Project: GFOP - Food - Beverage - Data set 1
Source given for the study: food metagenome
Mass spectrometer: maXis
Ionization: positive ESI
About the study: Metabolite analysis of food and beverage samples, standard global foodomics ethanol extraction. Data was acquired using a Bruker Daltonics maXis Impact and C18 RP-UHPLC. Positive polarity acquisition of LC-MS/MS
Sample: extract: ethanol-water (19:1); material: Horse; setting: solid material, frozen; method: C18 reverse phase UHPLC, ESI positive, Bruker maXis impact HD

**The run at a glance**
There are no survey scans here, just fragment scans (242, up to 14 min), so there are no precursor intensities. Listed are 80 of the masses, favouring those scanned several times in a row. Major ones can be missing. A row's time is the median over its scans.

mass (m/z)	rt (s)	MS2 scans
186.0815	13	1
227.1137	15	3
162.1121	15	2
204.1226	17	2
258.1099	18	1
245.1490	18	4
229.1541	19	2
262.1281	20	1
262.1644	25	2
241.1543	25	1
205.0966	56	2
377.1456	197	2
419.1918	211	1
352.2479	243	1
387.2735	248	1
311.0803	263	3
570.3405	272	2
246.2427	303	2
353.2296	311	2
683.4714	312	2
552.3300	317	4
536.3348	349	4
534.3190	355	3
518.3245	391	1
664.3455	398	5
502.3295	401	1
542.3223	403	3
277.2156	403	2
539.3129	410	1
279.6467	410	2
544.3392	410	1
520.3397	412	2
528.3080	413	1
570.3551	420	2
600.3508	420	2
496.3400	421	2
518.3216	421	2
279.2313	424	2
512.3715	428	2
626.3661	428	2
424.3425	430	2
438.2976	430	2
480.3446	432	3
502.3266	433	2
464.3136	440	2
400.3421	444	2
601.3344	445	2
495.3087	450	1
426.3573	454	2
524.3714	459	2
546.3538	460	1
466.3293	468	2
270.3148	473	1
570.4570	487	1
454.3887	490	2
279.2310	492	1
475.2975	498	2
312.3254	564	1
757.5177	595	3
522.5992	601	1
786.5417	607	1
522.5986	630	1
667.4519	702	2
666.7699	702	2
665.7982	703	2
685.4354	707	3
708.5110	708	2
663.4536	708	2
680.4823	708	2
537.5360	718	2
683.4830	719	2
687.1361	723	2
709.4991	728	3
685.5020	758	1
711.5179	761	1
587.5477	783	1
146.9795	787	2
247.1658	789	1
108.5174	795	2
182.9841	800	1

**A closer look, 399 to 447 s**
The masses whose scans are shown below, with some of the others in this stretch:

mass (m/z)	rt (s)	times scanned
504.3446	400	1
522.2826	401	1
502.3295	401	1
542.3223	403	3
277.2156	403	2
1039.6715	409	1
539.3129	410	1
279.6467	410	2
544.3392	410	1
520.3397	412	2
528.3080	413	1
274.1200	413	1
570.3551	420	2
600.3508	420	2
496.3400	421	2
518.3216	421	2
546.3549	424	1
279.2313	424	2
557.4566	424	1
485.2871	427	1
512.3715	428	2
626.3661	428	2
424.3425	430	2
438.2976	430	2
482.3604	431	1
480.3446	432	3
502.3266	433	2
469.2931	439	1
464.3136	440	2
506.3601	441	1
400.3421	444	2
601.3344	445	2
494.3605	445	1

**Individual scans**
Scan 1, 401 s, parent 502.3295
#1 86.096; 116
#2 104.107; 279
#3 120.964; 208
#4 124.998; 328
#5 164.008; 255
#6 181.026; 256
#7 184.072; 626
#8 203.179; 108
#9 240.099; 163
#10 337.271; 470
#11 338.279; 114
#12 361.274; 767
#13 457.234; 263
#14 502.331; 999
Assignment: A weak lead: LPC O-18:4, C26H48NO6P, [M+H]+.
Annotated peaks: 86.096: C5H12N+; 104.107: C5H14NO+; 181.026: C5H10O5P+; 184.072: C5H15NO4P+; 203.179: C15H23+; 240.099: C8H19NO5P+; 337.271: C21H37O3+ (loss of C5H12NO3P); 338.279: C17H41NO3P+ (loss of C9H8O3); 361.274: C23H37O3+; 502.331: C26H49NO6P+ (precursor)

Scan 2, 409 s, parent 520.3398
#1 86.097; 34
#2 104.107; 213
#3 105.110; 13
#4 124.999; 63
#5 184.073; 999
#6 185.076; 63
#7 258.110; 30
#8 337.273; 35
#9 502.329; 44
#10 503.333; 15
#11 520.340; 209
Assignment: Fragments are those of a lysophosphatidylcholine. Mass fits LPC 18:2, C26H50NO7P, as [M+H]+.
Annotated peaks: 104.107: C5H14NO+; 124.999: C2H6O4P+; 184.073: C5H15NO4P+; 502.329: C26H49NO6P+ (loss of H2O); 520.340: C26H51NO7P+ (precursor)

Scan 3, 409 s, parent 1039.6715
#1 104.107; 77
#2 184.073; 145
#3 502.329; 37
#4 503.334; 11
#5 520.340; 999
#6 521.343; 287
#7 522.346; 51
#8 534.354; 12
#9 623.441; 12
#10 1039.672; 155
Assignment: Appears at about the same time as scan 2, and the two masses fit one molecule, C26H50NO7P, as [M+H]+ there and [2M+H]+ here. So this ion is probably C52H101N2O14P2+.

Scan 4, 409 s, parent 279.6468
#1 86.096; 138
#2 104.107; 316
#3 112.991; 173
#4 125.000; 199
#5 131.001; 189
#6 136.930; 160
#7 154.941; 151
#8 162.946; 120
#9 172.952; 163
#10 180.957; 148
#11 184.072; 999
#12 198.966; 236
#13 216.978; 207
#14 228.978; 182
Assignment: No confident formula. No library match.

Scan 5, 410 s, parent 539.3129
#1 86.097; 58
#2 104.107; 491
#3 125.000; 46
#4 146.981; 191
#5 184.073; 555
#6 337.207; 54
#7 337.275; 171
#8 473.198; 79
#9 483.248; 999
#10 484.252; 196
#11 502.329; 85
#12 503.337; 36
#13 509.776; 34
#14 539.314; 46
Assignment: Mass differences fit C4H8 to 483.248. Low-mass fragments fit 104.107 C5H14NO+. Often a marker: 104.107 (choline); isomers are possible. No confident formula. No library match.

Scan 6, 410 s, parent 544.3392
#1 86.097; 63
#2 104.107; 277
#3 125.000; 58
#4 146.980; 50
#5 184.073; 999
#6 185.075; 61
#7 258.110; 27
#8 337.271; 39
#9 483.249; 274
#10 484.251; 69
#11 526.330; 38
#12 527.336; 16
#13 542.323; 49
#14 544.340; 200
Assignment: Probably LPC 20:4, C28H50NO7P, as [M+H]+.
Annotated peaks: 86.097: C5H12N+; 104.107: C5H14NO+; 125.000: C2H6O4P+; 184.073: C5H15NO4P+; 544.340: C28H51NO7P+ (precursor)

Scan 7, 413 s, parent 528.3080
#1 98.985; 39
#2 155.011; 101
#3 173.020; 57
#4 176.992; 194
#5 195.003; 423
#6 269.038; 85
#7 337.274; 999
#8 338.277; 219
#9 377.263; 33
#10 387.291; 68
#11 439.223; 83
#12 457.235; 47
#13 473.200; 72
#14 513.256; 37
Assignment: Best ion formula, uncertain: C27H47NO7P+. A better scan would help confirm this.
Annotated peaks: 155.011: C3H8O5P+; 173.020: C3H10O6P+; 337.274: C21H37O3+ (loss of C6H10NO4P); 439.223: C23H36O6P+ (loss of C4H11NO); 457.235: C23H38O7P+ (loss of C4H9N)

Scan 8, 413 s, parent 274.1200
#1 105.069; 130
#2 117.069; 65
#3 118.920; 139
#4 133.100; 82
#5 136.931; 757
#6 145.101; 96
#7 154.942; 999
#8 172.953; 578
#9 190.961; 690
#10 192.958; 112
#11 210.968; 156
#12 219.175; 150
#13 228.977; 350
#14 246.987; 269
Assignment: Low-mass fragments fit 145.101 C11H13+, 133.100 C10H13+, 117.069 C9H9+, 105.069 C8H9+. No confident formula. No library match.

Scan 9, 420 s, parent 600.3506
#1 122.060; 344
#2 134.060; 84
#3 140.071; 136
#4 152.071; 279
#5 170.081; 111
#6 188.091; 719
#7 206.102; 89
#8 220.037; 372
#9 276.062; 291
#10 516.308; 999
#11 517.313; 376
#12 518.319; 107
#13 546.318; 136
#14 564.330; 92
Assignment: Mass differences fit 3 H2O to 546.318. Low-mass fragments fit 152.071 C8H10NO2+, 140.071 C7H10NO2+. No confident formula. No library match.

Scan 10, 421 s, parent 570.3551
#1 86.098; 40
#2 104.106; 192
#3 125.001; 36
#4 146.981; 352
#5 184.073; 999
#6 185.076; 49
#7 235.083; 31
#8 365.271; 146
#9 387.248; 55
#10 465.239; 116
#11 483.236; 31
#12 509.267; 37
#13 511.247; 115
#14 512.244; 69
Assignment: Ion C30H53NO7P+, likely [M+H]+ of C30H52NO7P; structure open. Likely class: Glycerophospholipids. A better scan would help confirm this.
Annotated peaks: 104.106: C5H14NO+; 184.073: C5H15NO4P+; 387.248: C17H40O7P+ (loss of C13H13N)

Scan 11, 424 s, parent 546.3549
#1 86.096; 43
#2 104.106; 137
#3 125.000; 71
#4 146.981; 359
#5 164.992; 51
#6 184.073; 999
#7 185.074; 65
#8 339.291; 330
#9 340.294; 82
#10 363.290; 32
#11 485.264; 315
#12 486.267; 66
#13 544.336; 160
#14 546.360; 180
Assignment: Ion C28H53NO7P+, likely [M+H]+ of C28H52NO7P; structure open.

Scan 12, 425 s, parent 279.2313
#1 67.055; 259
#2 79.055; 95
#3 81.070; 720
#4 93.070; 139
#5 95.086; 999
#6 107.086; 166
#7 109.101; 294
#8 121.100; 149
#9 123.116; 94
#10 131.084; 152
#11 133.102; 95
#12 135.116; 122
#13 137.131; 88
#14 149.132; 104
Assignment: Probably FA 18:3, C18H30O2, as [M+H]+.
Annotated peaks: 79.055: C6H7+; 81.070: C6H9+ (loss of C12H22O2); 93.070: C7H9+ (loss of C11H22O2); 95.086: C7H11+ (loss of C11H20O2); 107.086: C8H11+ (loss of C10H20O2); 109.101: C8H13+ (loss of C10H18O2); 121.100: C9H13+ (loss of C9H18O2); 123.116: C9H15+ (loss of C9H16O2); 131.084: C10H11+; 135.116: C10H15+ (loss of C8H16O2); 149.132: C11H17+ (loss of C7H14O2)

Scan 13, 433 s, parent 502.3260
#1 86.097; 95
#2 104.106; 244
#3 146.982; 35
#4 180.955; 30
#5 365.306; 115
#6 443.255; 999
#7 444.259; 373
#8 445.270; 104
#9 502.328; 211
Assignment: The ion is C24H50NNaO6P+.

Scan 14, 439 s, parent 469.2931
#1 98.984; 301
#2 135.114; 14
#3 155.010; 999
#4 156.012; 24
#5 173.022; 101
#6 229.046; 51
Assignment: A weak lead: LPG O-16:1, C22H45O8P, [M+H]+.
Annotated peaks: 98.984: H4O4P+; 155.010: C3H8O5P+; 229.046: C6H14O7P+

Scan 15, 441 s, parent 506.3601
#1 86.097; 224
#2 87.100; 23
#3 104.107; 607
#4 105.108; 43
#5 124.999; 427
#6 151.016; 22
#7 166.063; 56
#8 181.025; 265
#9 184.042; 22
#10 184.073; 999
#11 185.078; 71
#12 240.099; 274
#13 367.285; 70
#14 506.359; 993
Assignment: A weak lead: LPC O-18:2, C26H52NO6P, [M+H]+.
Annotated peaks: 86.097: C5H12N+; 104.107: C5H14NO+; 124.999: C2H6O4P+; 166.063: C5H13NO3P+; 181.025: C5H10O5P+; 184.073: C5H15NO4P+; 240.099: C8H19NO5P+; 506.359: C26H53NO6P+ (precursor)

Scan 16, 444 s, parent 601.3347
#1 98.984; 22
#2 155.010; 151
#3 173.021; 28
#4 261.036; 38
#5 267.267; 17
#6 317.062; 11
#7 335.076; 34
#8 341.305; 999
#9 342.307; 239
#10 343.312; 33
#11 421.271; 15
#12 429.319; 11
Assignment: Probably LPI 18:0, C27H53O12P, as [M+H]+.
Annotated peaks: 155.010: C3H8O5P+; 341.305: C21H41O3+

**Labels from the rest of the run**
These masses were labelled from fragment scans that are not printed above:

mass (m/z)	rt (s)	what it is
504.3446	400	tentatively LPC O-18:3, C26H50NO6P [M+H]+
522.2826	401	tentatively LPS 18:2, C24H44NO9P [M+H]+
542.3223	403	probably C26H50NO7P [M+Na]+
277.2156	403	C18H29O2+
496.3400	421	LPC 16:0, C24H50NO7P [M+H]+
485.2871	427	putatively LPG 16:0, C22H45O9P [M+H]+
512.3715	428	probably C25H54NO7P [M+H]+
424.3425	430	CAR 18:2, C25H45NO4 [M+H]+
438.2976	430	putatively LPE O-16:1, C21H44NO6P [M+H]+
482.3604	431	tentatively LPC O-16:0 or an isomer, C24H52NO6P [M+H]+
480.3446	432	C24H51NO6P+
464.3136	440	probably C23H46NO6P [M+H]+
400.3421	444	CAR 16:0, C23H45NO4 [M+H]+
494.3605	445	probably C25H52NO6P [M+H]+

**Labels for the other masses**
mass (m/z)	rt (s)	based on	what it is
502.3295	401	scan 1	tentatively LPC O-18:4, C26H48NO6P [M+H]+
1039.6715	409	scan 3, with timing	probably [2M+H]+ of the molecule that gives 520.3397 (LPC 18:2)
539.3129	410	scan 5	unknown
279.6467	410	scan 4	unknown
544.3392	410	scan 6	likely LPC 20:4, C28H50NO7P [M+H]+
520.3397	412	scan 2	LPC 18:2, C26H50NO7P [M+H]+
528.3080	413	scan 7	tentatively C27H47NO7P+
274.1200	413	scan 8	unknown
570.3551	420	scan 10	probably C30H52NO7P [M+H]+
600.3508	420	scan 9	unknown
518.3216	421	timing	probably [M+Na]+ of the molecule that gives 496.3400 (LPC 16:0)
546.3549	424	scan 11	probably C28H52NO7P [M+H]+
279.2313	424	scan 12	likely FA 18:3, C18H30O2 [M+H]+
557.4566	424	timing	probably [2M+H]+ of the molecule that gives 279.2313 (likely FA 18:3)
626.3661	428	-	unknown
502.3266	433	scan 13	probably C24H50NNaO6P+
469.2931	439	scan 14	tentatively LPG O-16:1, C22H45O8P [M+H]+
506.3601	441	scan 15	tentatively LPC O-18:2, C26H52NO6P [M+H]+
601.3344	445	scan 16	likely LPI 18:0, C27H53O12P [M+H]+

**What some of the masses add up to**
- At 412 s, 2 masses probably come from one molecule, LPC 18:2 (C26H50NO7P): 520.3397 [M+H]+ and 1039.6715 [2M+H]+.
- At 421 s, 2 masses probably come from one molecule, LPC 16:0 (C24H50NO7P): 496.3400 [M+H]+ and 518.3216 [M+Na]+.
- At 424 s, 2 masses probably come from one molecule, likely FA 18:3 (C18H30O2): 279.2313 [M+H]+ and 557.4566 [2M+H]+.